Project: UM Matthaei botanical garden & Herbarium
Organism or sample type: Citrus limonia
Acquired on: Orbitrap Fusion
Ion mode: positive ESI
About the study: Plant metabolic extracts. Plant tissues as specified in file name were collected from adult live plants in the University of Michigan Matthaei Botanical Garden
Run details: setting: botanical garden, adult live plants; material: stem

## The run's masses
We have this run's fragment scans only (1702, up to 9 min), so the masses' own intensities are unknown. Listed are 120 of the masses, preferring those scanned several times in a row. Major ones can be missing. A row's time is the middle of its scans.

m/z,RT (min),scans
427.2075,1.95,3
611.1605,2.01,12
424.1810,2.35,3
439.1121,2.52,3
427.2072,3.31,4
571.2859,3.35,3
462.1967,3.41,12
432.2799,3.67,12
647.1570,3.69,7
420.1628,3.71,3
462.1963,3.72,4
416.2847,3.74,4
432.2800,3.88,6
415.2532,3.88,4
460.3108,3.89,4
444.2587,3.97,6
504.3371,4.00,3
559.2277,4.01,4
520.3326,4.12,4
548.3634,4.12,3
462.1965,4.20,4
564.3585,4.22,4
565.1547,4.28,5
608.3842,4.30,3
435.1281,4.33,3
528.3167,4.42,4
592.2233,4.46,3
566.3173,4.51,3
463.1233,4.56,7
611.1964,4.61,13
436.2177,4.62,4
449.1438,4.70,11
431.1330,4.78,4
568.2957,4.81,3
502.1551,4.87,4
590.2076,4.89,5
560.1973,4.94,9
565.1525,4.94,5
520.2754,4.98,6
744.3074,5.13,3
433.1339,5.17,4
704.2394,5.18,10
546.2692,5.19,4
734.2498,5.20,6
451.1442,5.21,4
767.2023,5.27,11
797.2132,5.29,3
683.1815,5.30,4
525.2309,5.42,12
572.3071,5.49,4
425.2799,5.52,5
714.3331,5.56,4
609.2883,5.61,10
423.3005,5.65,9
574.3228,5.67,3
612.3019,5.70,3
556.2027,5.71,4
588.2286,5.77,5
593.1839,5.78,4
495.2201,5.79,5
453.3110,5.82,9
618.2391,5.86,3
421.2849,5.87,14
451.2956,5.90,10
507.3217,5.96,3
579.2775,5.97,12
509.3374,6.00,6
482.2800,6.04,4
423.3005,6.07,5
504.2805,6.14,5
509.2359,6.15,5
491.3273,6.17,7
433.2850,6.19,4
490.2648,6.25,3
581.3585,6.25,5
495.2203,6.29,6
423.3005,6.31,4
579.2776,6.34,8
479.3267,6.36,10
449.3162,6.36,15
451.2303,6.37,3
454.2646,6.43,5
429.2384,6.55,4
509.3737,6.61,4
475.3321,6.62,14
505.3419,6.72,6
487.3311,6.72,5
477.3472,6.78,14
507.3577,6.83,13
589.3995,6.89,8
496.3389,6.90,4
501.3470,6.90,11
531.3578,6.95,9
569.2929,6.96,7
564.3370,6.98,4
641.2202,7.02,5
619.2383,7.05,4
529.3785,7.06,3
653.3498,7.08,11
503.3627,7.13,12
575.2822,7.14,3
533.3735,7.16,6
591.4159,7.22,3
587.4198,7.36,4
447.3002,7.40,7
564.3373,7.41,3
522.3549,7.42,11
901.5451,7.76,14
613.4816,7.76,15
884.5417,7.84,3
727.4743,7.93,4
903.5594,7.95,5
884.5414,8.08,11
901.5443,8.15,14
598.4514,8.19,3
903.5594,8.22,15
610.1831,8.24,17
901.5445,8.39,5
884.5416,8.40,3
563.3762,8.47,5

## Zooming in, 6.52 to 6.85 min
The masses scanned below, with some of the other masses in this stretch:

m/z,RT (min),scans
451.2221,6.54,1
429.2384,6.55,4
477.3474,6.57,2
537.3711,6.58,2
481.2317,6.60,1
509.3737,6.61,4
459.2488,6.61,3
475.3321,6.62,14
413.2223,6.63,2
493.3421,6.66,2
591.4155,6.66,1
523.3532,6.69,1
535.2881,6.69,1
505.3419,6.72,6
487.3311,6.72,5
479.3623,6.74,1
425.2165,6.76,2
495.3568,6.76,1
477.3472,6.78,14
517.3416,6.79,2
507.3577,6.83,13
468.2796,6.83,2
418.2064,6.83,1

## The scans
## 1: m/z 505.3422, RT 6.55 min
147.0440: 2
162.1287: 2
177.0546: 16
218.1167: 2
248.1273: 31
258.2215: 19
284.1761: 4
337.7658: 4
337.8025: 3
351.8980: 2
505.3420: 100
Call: Tentative composition C32H45N2O3+.

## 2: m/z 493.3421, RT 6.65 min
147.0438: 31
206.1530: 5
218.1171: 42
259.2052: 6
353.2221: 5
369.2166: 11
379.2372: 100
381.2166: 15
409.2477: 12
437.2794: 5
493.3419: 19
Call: Ranked ion formulas (unconfirmed): C31H45N2O3+, score 0.74. The first would be C31H44N2O3 as [M+H]+. Assuming C31H45N2O3+: peaks explained: 437.2794 C27H37N2O3+, 409.2477 C25H33N2O3+, 381.2166 C23H29N2O3+, 379.2372 C24H31N2O2+, 369.2166 C22H29N2O3+, 353.2221 C22H29N2O2+, 259.2052 C18H27O+, 218.1171 C13H16NO2+, 147.0438 C9H7O2+. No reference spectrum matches.

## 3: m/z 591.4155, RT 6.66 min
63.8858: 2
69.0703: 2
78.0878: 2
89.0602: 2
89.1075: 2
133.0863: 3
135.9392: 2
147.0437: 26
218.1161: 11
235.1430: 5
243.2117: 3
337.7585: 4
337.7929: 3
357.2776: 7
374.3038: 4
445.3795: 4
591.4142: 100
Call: By mass alone: 133.0863 C6H13O3+, 89.1075 C4H13N2+, 89.0602 C4H9O2+, 69.0703 C5H9+. No formula scored well. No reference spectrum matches.

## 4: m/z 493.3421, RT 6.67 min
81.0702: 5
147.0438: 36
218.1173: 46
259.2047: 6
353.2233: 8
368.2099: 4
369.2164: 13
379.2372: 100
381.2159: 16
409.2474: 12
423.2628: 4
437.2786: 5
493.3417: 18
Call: Ranked ion formulas (unconfirmed): C31H45N2O3+, score 0.65. The first would be C31H44N2O3 as [M+H]+. Assuming C31H45N2O3+: assigned ions: 379.2372 C24H31N2O2+, 369.2164 C22H29N2O3+, 353.2233 C22H29N2O2+, 218.1173 C13H16NO2+, 147.0438 C9H7O2+, 81.0702 C6H9+. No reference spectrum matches.

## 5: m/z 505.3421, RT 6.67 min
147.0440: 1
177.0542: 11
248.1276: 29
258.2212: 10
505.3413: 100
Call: Tentative composition C32H45N2O3+. Estimated probability 0.51.
Peaks:
147.0440 C9H7O2+
177.0542 C10H9O3+
248.1276 C14H18NO3+
258.2212 C18H28N+
505.3413 C32H45N2O3+ (precursor)

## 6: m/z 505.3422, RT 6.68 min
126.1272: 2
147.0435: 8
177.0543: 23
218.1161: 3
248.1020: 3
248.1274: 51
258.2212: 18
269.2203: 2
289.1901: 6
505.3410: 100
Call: Tentative composition C32H45N2O3+. Estimated probability 0.51.
Peaks:
126.1272 C8H16N+
147.0435 C9H7O2+
177.0543 C10H9O3+
248.1274 C14H18NO3+
258.2212 C18H28N+
505.3410 C32H45N2O3+ (precursor)

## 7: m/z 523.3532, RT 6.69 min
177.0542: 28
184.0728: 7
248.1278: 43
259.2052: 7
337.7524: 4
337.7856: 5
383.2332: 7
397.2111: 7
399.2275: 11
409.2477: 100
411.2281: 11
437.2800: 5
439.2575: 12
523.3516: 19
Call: Ranked ion formulas (unconfirmed): C32H47N2O4+, score 0.16. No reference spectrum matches.

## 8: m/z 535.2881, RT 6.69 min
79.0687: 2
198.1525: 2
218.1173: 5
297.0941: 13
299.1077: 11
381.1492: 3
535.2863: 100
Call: Tentative composition C24H48KO10+. This ion alone may not settle the call.

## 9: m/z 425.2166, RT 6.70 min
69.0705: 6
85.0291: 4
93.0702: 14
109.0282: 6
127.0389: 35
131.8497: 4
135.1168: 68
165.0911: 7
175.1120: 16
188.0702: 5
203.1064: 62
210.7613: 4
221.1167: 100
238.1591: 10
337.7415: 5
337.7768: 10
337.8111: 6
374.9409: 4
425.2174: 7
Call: Composition C22H33O8+; not identified further. Estimated probability 0.95.
Peaks:
69.0705 C5H9+
85.0291 C4H5O2+
93.0702 C7H9+
109.0282 C6H5O2+
127.0389 C6H7O3+
135.1168 C10H15+
165.0911 C10H13O2+
175.1120 C12H15O+
203.1064 C13H15O2+
221.1167 C13H17O3+
425.2174 C22H33O8+ (precursor)

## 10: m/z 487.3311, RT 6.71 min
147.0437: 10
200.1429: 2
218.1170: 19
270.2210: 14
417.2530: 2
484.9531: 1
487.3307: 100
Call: Ranked ion formulas (unconfirmed): C32H43N2O2+, score 0.81. The first would be C32H42N2O2 as [M+H]+. Assuming C32H43N2O2+: assigned product ions: 417.2530 C27H33N2O2+, 270.2210 C19H28N+, 218.1170 C13H16NO2+, 200.1429 C14H18N+, 147.0437 C9H7O2+. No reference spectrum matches.

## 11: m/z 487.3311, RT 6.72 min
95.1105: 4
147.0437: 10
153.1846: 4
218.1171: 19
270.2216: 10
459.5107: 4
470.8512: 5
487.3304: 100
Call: Ranked ion formulas (unconfirmed): C32H43N2O2+, score 0.43. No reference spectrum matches.

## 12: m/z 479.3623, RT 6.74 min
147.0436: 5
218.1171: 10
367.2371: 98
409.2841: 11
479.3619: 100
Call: Tentative composition C31H47N2O2+. Estimated probability 0.72.
Peaks:
147.0436 C9H7O2+
218.1171 C13H16NO2+
367.2371 C23H31N2O2+ (loss of C8H16)
409.2841 C26H37N2O2+ (loss of C5H10)
479.3619 C31H47N2O2+ (precursor)

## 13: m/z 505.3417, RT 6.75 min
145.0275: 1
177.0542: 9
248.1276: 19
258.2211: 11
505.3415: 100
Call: Tentative composition C32H45N2O3+. Estimated probability 0.51.
Peaks:
177.0542 C10H9O3+
248.1276 C14H18NO3+
258.2211 C18H28N+
505.3415 C32H45N2O3+ (precursor)

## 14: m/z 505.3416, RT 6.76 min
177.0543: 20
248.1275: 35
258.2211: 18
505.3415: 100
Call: Tentative composition C32H45N2O3+. Estimated probability 0.51.
Peaks:
177.0543 C10H9O3+
248.1275 C14H18NO3+
258.2211 C18H28N+
505.3415 C32H45N2O3+ (precursor)

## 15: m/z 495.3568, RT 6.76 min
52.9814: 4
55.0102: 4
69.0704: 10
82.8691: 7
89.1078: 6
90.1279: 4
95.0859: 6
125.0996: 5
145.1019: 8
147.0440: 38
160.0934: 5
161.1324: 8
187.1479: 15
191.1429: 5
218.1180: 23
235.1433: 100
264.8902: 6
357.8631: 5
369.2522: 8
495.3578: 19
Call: By mass alone: 161.1324 C12H17+, 145.1019 C11H13+, 95.0859 C7H11+, 89.1078 C4H13N2+, 69.0704 C5H9+. No formula scored well. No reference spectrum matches.

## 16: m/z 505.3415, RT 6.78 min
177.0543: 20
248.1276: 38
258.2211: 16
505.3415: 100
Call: Tentative composition C32H45N2O3+. Estimated probability 0.51.
Peaks:
177.0543 C10H9O3+
248.1276 C14H18NO3+
258.2211 C18H28N+
505.3415 C32H45N2O3+ (precursor)

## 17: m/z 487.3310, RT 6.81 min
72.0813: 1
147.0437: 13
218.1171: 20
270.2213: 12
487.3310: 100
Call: Ranked ion formulas (unconfirmed): C32H43N2O2+, score 0.75. The first would be C32H42N2O2 as [M+H]+. Assuming C32H43N2O2+: peaks explained: 270.2213 C19H28N+, 218.1171 C13H16NO2+, 147.0437 C9H7O2+, 72.0813 C4H10N+. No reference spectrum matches.

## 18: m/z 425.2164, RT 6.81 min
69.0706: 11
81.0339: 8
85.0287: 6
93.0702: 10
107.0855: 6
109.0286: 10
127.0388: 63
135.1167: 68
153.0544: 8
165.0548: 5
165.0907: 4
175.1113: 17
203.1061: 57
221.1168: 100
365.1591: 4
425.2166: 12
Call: Composition C22H33O8+; not identified further. Estimated probability 0.95.
Peaks:
69.0706 C5H9+
81.0339 C5H5O+
85.0287 C4H5O2+
93.0702 C7H9+
107.0855 C8H11+
109.0286 C6H5O2+
127.0388 C6H7O3+
135.1167 C10H15+
153.0544 C8H9O3+
165.0548 C9H9O3+
165.0907 C10H13O2+
175.1113 C12H15O+
203.1061 C13H15O2+
221.1168 C13H17O3+
365.1591 C19H25O7+ (loss of C3H8O)
425.2166 C22H33O8+ (precursor)

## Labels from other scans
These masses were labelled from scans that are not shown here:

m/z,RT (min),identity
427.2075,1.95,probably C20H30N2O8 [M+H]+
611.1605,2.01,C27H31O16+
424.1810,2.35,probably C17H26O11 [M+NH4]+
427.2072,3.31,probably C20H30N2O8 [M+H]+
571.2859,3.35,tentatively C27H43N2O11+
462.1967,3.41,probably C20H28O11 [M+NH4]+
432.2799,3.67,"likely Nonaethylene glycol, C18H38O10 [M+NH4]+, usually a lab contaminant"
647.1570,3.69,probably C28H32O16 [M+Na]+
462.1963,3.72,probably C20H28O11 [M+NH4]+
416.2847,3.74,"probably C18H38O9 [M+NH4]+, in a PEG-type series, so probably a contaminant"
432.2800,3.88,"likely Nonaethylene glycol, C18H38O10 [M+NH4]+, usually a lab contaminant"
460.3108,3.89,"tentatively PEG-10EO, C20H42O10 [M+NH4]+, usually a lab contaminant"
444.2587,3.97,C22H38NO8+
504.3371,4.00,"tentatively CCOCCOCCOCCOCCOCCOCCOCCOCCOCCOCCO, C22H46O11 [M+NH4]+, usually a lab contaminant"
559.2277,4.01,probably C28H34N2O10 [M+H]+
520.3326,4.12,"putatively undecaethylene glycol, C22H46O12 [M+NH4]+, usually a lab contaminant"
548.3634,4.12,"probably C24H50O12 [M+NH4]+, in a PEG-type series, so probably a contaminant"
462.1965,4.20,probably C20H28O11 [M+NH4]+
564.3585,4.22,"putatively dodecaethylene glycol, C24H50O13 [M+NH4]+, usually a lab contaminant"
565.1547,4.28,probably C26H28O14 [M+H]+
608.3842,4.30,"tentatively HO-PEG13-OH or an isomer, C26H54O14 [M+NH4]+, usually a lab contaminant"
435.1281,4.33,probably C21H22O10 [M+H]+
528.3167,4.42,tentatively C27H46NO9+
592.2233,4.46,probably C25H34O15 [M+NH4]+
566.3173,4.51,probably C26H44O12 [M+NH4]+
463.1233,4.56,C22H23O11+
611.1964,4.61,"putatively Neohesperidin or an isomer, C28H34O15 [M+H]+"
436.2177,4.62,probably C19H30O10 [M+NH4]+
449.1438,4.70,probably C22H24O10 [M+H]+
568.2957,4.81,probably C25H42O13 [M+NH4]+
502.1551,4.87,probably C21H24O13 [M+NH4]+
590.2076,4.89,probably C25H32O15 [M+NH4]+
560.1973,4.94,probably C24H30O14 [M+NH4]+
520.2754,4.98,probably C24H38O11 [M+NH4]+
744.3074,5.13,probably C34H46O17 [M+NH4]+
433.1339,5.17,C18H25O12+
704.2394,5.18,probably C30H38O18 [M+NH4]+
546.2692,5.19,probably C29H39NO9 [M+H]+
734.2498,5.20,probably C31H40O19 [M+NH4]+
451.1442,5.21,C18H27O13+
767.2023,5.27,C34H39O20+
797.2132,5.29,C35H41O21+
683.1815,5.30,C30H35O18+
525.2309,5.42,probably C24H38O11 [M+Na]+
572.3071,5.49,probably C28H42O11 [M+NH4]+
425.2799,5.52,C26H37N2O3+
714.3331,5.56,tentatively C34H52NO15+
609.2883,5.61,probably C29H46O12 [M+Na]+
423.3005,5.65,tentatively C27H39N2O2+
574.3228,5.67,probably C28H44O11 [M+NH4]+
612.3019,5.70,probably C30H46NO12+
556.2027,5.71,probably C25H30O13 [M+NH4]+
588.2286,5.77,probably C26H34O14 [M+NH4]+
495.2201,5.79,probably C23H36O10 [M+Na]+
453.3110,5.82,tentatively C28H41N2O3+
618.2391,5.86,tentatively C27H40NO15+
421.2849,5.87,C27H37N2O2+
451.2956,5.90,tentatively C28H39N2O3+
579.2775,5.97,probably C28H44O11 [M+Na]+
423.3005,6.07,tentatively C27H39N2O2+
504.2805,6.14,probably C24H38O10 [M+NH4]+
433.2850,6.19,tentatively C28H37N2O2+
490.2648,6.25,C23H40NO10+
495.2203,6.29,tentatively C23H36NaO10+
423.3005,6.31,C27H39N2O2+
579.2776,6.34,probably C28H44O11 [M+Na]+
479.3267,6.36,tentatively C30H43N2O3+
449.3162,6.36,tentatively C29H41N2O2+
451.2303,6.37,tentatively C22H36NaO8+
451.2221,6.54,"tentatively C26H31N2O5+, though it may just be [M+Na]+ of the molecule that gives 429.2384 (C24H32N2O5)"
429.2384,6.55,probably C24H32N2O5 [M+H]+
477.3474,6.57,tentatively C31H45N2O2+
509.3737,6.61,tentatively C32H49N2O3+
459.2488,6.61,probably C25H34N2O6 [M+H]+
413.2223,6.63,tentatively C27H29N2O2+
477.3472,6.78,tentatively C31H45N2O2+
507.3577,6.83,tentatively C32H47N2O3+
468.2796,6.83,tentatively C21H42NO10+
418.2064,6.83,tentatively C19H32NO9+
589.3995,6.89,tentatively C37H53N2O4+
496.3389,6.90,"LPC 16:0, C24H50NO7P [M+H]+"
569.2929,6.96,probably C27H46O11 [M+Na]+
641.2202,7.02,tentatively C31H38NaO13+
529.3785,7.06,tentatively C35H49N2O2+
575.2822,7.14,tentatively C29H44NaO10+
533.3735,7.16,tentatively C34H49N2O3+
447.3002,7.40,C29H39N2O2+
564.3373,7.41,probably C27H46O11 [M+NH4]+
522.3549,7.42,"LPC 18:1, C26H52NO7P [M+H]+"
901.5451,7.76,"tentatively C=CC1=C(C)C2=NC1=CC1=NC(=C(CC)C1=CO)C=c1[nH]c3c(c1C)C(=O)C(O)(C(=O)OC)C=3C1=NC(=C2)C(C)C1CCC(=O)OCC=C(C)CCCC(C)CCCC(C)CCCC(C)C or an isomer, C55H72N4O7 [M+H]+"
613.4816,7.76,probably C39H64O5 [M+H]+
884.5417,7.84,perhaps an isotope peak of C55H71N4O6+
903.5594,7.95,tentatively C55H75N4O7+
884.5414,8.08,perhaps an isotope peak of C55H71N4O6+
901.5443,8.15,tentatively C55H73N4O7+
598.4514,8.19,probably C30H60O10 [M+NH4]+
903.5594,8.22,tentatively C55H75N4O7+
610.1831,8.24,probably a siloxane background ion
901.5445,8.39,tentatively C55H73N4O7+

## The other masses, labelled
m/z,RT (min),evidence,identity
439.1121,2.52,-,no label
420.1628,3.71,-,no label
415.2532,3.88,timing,"probably [M+H]+ of the molecule that gives 432.2800 (likely Nonaethylene glycol), usually a lab contaminant"
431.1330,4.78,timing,probably [M+H-H2O]+ of the molecule that gives 449.1438 (C22H24O10)
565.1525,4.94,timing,probably [M+Na]+ of the molecule that gives 560.1973 (C24H30O14)
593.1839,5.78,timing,probably [M+Na]+ of the molecule that gives 588.2286 (C26H34O14)
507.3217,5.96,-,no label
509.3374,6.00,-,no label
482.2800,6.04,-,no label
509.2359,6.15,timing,probably [M+Na]+ of the molecule that gives 504.2805 (C24H38O10)
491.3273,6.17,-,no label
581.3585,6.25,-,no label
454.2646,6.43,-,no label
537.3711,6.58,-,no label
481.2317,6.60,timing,probably [M+Na]+ of the molecule that gives 459.2488 (C25H34N2O6)
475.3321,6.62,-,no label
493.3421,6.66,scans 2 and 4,no label
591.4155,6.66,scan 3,no label
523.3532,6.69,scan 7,no label
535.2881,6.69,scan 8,tentatively C24H48KO10+
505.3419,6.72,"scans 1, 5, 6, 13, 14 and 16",tentatively C32H45N2O3+
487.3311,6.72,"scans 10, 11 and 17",no label
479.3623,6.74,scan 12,tentatively C31H47N2O2+
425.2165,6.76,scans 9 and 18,C22H33O8+
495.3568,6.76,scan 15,no label
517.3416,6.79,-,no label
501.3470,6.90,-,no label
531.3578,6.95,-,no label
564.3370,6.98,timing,probably [M+NH4]+ of the molecule that gives 569.2929 (C27H46O11)
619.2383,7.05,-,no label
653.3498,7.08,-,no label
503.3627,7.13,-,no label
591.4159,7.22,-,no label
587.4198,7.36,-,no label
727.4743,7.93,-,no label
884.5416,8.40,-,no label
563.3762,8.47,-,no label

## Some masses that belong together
- At 3.88 min, 2 masses probably come from one molecule, likely Nonaethylene glycol (C18H38O10), usually a lab contaminant: 432.2800 [M+NH4]+ and 415.2532 [M+H]+.
- At 4.70 min, 2 masses probably come from one molecule, C22H24O10: 449.1438 [M+H]+ and 431.1330 [M+H-H2O]+.
- At 4.94 min, 2 masses probably come from one molecule, C24H30O14: 560.1973 [M+NH4]+ and 565.1525 [M+Na]+.
- At 5.77 min, 2 masses probably come from one molecule, C26H34O14: 588.2286 [M+NH4]+ and 593.1839 [M+Na]+.
- At 6.14 min, 2 masses probably come from one molecule, C24H38O10: 504.2805 [M+NH4]+ and 509.2359 [M+Na]+.
- At 6.61 min, 2 masses probably come from one molecule, C25H34N2O6: 459.2488 [M+H]+ and 481.2317 [M+Na]+.
- At 6.96 min, 2 masses probably come from one molecule, C27H46O11: 569.2929 [M+Na]+ and 564.3370 [M+NH4]+.